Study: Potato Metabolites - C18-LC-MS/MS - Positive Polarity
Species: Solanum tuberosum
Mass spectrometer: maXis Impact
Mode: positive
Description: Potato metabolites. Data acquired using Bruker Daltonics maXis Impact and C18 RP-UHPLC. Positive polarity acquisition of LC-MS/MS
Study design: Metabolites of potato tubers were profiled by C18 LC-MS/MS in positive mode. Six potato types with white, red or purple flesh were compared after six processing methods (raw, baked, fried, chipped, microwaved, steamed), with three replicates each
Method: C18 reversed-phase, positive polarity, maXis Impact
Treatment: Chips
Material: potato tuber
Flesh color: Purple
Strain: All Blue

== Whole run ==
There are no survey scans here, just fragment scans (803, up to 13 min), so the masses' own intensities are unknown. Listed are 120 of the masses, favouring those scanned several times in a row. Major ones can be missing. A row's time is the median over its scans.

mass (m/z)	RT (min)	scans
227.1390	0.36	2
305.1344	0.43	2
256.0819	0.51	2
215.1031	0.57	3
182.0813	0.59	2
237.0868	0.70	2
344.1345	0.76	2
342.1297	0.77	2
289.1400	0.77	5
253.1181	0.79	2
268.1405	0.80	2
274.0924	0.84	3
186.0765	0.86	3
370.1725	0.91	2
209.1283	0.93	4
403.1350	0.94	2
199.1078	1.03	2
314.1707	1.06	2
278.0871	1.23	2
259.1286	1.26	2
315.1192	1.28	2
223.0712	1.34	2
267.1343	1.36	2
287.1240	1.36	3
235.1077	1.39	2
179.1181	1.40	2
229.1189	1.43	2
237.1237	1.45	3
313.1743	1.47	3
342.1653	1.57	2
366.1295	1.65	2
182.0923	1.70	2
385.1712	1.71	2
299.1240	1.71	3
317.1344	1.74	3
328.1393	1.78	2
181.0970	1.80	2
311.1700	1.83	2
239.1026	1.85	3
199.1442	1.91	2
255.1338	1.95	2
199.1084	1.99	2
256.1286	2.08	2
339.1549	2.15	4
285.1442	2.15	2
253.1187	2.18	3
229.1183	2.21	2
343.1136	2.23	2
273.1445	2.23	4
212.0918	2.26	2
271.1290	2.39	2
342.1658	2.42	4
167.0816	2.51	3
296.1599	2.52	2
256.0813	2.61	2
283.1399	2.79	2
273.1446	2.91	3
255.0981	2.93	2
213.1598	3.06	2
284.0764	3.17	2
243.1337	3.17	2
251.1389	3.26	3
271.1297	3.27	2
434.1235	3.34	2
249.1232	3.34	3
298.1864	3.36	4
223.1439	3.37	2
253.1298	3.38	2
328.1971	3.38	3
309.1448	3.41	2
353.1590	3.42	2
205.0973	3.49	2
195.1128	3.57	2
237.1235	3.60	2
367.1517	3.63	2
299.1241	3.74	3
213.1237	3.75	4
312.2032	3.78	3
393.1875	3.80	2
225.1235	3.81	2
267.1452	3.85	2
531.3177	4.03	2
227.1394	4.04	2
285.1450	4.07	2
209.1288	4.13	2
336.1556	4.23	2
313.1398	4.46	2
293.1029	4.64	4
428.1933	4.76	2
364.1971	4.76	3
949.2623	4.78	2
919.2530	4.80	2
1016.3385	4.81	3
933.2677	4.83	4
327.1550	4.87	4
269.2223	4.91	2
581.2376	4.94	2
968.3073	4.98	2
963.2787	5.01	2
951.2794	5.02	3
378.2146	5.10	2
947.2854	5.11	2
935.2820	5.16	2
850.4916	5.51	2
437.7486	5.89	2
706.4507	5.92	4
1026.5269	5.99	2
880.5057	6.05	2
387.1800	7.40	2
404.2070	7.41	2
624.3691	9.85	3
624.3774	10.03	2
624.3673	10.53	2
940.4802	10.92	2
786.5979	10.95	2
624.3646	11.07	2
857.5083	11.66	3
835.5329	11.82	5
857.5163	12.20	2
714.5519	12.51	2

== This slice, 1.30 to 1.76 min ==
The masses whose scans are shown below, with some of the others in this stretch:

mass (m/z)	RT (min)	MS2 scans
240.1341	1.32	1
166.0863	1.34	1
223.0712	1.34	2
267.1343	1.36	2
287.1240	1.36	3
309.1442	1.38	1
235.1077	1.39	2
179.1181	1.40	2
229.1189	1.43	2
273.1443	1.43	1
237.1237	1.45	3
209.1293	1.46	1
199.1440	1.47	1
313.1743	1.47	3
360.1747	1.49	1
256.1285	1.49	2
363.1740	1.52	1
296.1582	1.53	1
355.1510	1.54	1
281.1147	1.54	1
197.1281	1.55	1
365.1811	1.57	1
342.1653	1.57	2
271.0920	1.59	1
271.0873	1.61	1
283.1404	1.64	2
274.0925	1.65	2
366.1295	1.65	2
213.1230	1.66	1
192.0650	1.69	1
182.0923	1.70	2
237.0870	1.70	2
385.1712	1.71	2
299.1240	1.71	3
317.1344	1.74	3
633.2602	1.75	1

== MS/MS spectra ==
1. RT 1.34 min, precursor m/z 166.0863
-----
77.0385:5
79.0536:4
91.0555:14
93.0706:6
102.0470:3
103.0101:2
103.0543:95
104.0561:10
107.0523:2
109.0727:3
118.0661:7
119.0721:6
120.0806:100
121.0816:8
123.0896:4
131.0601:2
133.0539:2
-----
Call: Tentative: Phenylalanine (C9H11NO2, [M+H]+), NC(Cc1ccccc1)C(=O)O, or a close isomer.
Fragment ions: 79.0536 = C6H7+ | 93.0706 = C7H9+ | 103.0543 = C8H7+ | 120.0806 = C8H10N+

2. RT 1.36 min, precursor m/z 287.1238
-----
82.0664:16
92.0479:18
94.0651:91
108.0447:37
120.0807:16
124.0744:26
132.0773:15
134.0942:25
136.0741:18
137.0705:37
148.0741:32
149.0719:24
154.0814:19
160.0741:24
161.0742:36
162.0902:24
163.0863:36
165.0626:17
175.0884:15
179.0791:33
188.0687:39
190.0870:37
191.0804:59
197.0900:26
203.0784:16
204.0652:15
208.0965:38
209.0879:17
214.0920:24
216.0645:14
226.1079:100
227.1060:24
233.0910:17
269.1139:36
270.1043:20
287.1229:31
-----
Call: Likely formula C12H18N2O6 ([M+H]+, ion C12H19N2O6+). (p = 0.92).
Fragment ions: 94.0651 = C6H8N+ | 108.0447 = C6H6NO+ | 120.0807 = C8H10N+ | 124.0744 = C7H10NO+ | 137.0705 = C7H9N2O+ | 149.0719 = C8H9N2O+ | 162.0902 = C10H12NO+ | 163.0863 = C9H11N2O+ | 190.0870 = C11H12NO2+ | 191.0804 = C10H11N2O2+ | 204.0652 = C11H10NO3+ | 208.0965 = C11H14NO3+ | 216.0645 = C12H10NO3+ | 226.1079 = C11H16NO4+ | 233.0910 = C12H13N2O3+ | 269.1139 = C12H17N2O5+ | 287.1229 = precursor

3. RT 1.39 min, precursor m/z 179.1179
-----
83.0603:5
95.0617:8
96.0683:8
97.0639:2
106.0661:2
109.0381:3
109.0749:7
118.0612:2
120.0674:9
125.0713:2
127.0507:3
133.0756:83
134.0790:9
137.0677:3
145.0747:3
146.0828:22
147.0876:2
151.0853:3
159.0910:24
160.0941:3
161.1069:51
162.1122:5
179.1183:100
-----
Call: The ion is C10H15N2O+. (p = 0.99).
Fragment ions: 83.0603 = C4H7N2+ | 109.0749 = C6H9N2+ | 120.0674 = C7H8N2+• | 133.0756 = C8H9N2+ | 146.0828 = C9H10N2+• | 161.1069 = C10H13N2+

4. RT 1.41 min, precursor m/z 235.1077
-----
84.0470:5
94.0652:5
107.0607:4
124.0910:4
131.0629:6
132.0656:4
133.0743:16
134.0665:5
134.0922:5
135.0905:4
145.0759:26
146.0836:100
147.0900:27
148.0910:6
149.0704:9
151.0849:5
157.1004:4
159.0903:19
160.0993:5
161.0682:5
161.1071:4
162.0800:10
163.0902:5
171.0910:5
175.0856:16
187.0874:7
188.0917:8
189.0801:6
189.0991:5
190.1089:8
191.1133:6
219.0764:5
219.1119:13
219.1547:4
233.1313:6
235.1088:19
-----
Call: The ion is C12H15N2O3+. (p = 0.94).
Fragment ions: 94.0652 = C6H8N+ | 107.0607 = C6H7N2+ | 132.0656 = C5H10NO3+ | 145.0759 = C9H9N2+ | 146.0836 = C9H10N2+• | 149.0704 = C8H9N2O+ | 159.0903 = C10H11N2+ | 171.0910 = C11H11N2+ | 175.0856 = C10H11N2O+ | 187.0874 = C11H11N2O+ | 219.0764 = C11H11N2O3+ | 235.1088 = precursor

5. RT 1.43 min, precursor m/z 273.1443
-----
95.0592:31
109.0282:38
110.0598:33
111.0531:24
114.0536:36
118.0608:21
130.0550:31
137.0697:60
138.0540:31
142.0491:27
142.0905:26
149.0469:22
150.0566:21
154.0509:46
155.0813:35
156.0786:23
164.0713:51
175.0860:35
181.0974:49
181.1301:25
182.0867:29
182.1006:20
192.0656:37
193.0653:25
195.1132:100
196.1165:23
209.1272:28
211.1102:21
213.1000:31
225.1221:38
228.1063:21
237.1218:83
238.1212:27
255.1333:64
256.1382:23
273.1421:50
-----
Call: Best ion formula, uncertain: C12H21N2O5+. (p = 0.59).
Fragment ions: 95.0592 = C5H7N2+ | 109.0282 = C6H5O2+ | 110.0598 = C6H8NO+ | 137.0697 = C7H9N2O+ | 138.0540 = C7H8NO2+ | 142.0491 = C6H8NO3+ | 149.0469 = C8H7NO2+• | 154.0509 = C7H8NO3+ | 155.0813 = C7H11N2O2+ | 164.0713 = C9H10NO2+ | 175.0860 = C10H11N2O+ | 181.0974 = C9H13N2O2+ | 192.0656 = C10H10NO3+ | 195.1132 = C10H15N2O2+ | 209.1272 = C11H17N2O2+ | 213.1000 = C10H15NO4+• | 225.1221 = C11H17N2O3+ | 237.1218 = C12H17N2O3+ | 255.1333 = C12H19N2O4+ | 273.1421 = precursor

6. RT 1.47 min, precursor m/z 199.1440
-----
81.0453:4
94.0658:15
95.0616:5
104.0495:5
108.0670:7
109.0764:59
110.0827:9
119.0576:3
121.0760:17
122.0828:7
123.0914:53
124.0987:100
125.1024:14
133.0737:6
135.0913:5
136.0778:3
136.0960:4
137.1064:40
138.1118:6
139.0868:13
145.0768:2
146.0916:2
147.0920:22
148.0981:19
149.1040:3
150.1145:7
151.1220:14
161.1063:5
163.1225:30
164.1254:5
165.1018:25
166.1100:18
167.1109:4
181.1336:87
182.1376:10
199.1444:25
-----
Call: The ion is C10H19N2O2+. (p = 0.99).
Fragment ions: 94.0658 = C6H8N+ | 104.0495 = C7H6N+ | 109.0764 = C6H9N2+ | 121.0760 = C7H9N2+ | 123.0914 = C7H11N2+ | 135.0913 = C8H11N2+ | 137.1064 = C8H13N2+ | 139.0868 = C7H11N2O+ | 147.0920 = C9H11N2+ | 151.1220 = C9H15N2+ | 163.1225 = C10H15N2+ | 165.1018 = C9H13N2O+ | 166.1100 = C9H14N2O+• | 181.1336 = C10H17N2O+ | 199.1444 = precursor

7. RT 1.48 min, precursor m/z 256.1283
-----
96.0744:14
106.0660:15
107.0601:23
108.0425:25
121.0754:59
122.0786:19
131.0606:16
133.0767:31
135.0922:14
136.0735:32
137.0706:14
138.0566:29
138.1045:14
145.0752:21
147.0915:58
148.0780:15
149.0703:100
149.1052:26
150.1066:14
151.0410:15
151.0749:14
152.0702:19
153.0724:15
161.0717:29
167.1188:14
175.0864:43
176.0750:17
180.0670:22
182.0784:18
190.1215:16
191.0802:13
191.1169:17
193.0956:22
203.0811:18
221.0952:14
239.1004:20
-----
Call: Best ion formula, uncertain: C11H18N3O4+. (p = 0.66).
Fragment ions: 106.0660 = C7H8N+ | 107.0601 = C6H7N2+ | 121.0754 = C7H9N2+ | 131.0606 = C8H7N2+ | 133.0767 = C8H9N2+ | 135.0922 = C8H11N2+ | 137.0706 = C7H9N2O+ | 145.0752 = C9H9N2+ | 147.0915 = C9H11N2+ | 149.0703 = C8H9N2O+ | 151.0749 = C9H11O2+ | 152.0702 = C8H10NO2+ | 161.0717 = C9H9N2O+ | 167.1188 = C9H15N2O+ | 175.0864 = C10H11N2O+ | 191.0802 = C10H11N2O2+ | 193.0956 = C10H13N2O2+ | 203.0811 = C11H11N2O2+

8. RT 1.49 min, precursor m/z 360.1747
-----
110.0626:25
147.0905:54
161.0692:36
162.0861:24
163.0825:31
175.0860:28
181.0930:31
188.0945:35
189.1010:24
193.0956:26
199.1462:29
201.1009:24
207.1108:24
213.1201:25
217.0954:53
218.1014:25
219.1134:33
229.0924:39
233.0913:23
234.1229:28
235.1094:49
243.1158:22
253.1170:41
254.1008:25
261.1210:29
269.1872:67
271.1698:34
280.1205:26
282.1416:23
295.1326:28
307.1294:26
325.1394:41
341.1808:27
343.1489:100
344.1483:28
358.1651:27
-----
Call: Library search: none. Ranked ion formulas (unconfirmed): C15H26N3O7+ 0.22. Precursor loses NH3 to 343.1489, H2O + NH3 to 325.1394.

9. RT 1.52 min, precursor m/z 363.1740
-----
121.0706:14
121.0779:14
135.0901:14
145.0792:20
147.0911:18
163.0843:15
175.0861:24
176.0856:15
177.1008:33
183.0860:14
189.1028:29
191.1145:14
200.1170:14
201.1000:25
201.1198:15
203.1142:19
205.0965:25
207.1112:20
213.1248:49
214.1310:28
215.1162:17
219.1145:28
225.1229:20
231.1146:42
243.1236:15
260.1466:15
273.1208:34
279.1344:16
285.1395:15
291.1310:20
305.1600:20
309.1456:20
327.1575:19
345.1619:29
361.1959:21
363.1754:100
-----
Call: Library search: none. Formula: undetermined. Precursor loses H2O to 345.1619, C6H10O5 to 201.1198. Small ions: 147.0911 C9H11N2+.

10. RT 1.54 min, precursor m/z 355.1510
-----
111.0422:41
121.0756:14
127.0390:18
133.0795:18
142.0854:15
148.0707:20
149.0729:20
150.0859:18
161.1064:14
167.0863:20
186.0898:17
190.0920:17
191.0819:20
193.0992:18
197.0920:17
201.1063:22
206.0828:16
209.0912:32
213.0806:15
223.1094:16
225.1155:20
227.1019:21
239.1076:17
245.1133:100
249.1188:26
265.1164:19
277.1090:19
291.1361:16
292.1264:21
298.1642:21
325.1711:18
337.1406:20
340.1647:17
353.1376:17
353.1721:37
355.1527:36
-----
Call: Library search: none. Formula: undetermined. Precursor loses H2O to 337.1406, CH2O2 + H2O to 291.1361, C6H10O4 to 209.0912, C6H10O5 to 193.0992. Small ions: 121.0756 C7H9N2+.

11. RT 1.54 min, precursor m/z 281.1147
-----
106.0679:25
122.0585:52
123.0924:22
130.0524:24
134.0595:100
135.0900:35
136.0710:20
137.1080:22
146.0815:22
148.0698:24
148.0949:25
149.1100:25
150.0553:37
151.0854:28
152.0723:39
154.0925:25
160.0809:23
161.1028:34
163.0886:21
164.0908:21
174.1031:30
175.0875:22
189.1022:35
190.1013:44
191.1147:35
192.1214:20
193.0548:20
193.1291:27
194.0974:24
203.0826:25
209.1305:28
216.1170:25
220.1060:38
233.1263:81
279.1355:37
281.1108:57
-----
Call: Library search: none. Formula: undetermined. Precursor loses C5H7NO3 to 152.0723. Small ions: 146.0815 C6H12NO3+, 137.1080 C8H13N2+, 123.0924 C7H11N2+.

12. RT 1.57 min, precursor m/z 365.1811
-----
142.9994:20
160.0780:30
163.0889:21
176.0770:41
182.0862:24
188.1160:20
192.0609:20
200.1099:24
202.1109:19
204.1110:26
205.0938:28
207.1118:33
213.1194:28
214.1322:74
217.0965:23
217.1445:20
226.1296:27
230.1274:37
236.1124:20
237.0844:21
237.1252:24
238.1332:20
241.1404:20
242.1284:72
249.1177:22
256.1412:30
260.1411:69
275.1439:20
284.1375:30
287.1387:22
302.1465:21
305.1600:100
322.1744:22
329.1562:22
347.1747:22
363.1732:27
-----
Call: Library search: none. Formula: undetermined. Precursor loses HNCO to 322.1744, C2H4O2 to 305.1600.

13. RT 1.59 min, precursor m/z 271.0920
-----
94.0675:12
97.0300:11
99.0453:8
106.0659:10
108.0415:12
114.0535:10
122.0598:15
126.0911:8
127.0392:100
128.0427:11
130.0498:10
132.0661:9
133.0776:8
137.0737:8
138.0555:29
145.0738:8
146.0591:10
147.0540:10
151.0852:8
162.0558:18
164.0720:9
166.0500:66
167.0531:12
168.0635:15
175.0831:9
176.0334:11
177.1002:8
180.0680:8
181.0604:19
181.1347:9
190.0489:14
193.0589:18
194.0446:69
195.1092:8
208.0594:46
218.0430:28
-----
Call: Best ion formula, uncertain: C11H15N2O6+. (p = 0.57).
Fragment ions: 106.0659 = C7H8N+ | 122.0598 = C7H8NO+ | 126.0911 = C7H12NO+ | 127.0392 = C6H7O3+ | 130.0498 = C5H8NO3+ | 132.0661 = C5H10NO3+ | 138.0555 = C7H8NO2+ | 146.0591 = C9H8NO+ | 147.0540 = C8H7N2O+ | 162.0558 = C9H8NO2+ | 166.0500 = C8H8NO3+ | 176.0334 = C9H6NO3+ | 181.0604 = C8H9N2O3+ | 190.0489 = C10H8NO3+ | 194.0446 = C9H8NO4+ | 208.0594 = C10H10NO4+ | 218.0430 = C11H8NO4+

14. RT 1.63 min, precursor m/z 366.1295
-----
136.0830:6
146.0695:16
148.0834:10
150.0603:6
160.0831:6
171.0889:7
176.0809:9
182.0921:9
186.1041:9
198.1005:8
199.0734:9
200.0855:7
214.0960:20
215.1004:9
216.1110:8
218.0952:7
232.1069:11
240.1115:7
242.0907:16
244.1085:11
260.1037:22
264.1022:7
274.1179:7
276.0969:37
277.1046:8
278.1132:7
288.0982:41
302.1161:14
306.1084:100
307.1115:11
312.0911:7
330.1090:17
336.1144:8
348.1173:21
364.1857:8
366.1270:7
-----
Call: Likely formula C16H19N3O7 ([M+H]+, ion C16H20N3O7+). (p = 0.86).
Fragment ions: 176.0809 = C9H10N3O+ | 182.0921 = C8H12N3O2+ | 214.0960 = C12H12N3O+ | 232.1069 = C12H14N3O2+ | 240.1115 = C14H14N3O+ | 242.0907 = C13H12N3O2+ | 244.1085 = C13H14N3O2+ | 260.1037 = C13H14N3O3+ | 274.1179 = C14H16N3O3+ | 276.0969 = C13H14N3O4+ | 277.1046 = C10H17N2O7+ | 278.1132 = C13H16N3O4+ | 288.0982 = C14H14N3O4+ | 306.1084 = C14H16N3O5+ | 330.1090 = C16H16N3O5+ | 348.1173 = C16H18N3O6+ | 366.1270 = precursor

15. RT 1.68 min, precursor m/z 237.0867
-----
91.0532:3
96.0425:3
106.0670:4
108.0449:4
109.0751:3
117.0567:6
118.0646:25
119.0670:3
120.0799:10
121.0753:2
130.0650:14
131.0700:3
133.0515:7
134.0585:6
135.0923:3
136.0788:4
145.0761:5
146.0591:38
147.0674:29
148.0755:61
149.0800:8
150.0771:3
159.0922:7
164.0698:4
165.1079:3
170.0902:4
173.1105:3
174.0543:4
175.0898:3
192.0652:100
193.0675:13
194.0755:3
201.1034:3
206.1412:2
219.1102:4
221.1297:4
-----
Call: Likely formula C11H12N2O4 ([M+H]+, ion C11H13N2O4+). (p = 0.92).
Fragment ions: 108.0449 = C6H6NO+ | 118.0646 = C8H8N+ | 120.0799 = C8H10N+ | 130.0650 = C9H8N+ | 145.0761 = C9H9N2+ | 146.0591 = C9H8NO+ | 147.0674 = C9H9NO+• | 148.0755 = C9H10NO+ | 159.0922 = C10H11N2+ | 164.0698 = C9H10NO2+ | 174.0543 = C10H8NO2+ | 192.0652 = C10H10NO3+

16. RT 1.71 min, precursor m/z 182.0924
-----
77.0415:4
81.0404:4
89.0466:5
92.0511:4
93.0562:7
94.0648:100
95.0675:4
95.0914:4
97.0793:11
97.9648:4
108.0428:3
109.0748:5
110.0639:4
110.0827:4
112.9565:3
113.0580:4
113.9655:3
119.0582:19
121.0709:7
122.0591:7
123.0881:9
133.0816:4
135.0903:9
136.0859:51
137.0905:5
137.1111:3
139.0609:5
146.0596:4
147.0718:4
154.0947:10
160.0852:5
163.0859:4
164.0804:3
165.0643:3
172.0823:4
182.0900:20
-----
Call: Likely formula C8H11N3O2 ([M+H]+, ion C8H12N3O2+). A better scan would help confirm this. (p = 0.76).
Fragment ions: 94.0648 = C6H8N+ | 109.0748 = C6H9N2+ | 122.0591 = C7H8NO+ | 136.0859 = C7H10N3+

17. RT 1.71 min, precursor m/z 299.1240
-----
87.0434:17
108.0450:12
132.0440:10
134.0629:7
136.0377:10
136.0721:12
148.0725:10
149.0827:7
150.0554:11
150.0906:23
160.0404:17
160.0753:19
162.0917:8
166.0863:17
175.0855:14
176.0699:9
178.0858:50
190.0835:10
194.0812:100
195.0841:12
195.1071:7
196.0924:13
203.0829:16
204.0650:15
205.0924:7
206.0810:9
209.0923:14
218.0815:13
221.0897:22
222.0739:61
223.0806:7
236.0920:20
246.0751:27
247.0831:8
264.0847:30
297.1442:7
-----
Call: Best ion formula, uncertain: C13H19N2O6+. (p = 0.81).
Fragment ions: 87.0434 = C4H7O2+ | 108.0450 = C6H6NO+ | 132.0440 = C8H6NO+ | 150.0554 = C8H8NO2+ | 150.0906 = C9H12NO+ | 160.0404 = C9H6NO2+ | 160.0753 = C10H10NO+ | 162.0917 = C10H12NO+ | 166.0863 = C9H12NO2+ | 175.0855 = C10H11N2O+ | 176.0699 = C10H10NO2+ | 178.0858 = C10H12NO2+ | 194.0812 = C10H12NO3+ | 203.0829 = C11H11N2O2+ | 204.0650 = C11H10NO3+ | 206.0810 = C11H12NO3+ | 209.0923 = C10H13N2O3+ | 218.0815 = C12H12NO3+ | 236.0920 = C12H14NO4+ | 246.0751 = C13H12NO4+ | 264.0847 = C13H14NO5+

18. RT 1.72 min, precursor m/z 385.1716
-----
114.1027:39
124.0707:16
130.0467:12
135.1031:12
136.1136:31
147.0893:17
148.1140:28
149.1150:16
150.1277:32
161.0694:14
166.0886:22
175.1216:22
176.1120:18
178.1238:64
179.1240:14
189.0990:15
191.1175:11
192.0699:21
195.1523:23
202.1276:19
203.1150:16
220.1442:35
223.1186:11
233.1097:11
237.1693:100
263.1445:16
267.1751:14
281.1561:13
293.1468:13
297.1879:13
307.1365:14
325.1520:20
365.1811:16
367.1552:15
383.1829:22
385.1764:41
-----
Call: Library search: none. Formula: undetermined. Precursor loses C2H4O2 to 325.1520, C6H10O5 to 223.1186. Small ions: 150.1277 C10H16N+.

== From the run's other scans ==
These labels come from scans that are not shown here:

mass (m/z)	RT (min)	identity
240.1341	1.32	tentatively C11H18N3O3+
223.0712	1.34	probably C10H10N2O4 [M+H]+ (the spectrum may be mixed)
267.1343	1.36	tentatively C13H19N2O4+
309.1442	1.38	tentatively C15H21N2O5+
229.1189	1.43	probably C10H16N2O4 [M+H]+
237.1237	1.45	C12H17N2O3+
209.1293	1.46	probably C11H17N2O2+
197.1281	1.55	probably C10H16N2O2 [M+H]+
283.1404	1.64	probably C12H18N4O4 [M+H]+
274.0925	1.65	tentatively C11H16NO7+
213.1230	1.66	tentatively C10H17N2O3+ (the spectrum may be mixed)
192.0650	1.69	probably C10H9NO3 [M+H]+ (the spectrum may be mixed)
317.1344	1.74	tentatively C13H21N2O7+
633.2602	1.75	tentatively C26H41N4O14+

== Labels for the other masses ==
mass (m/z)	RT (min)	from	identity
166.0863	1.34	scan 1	tentatively Phenylalanine or an isomer, C9H11NO2 [M+H]+
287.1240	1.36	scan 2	probably C12H18N2O6 [M+H]+
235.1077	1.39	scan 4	C12H15N2O3+
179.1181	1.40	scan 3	C10H15N2O+
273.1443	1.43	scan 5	tentatively C12H21N2O5+
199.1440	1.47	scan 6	C10H19N2O2+
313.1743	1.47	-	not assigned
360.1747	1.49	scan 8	not assigned
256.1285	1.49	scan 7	tentatively C11H18N3O4+
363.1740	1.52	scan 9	not assigned
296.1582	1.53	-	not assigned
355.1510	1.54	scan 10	not assigned
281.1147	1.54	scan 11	not assigned
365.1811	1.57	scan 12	not assigned
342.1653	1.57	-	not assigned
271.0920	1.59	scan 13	tentatively C11H15N2O6+
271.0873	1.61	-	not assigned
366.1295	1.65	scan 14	probably C16H19N3O7 [M+H]+
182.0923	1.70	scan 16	probably C8H11N3O2 [M+H]+
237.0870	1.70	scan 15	probably C11H12N2O4 [M+H]+
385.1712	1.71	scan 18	not assigned
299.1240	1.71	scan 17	tentatively C13H19N2O6+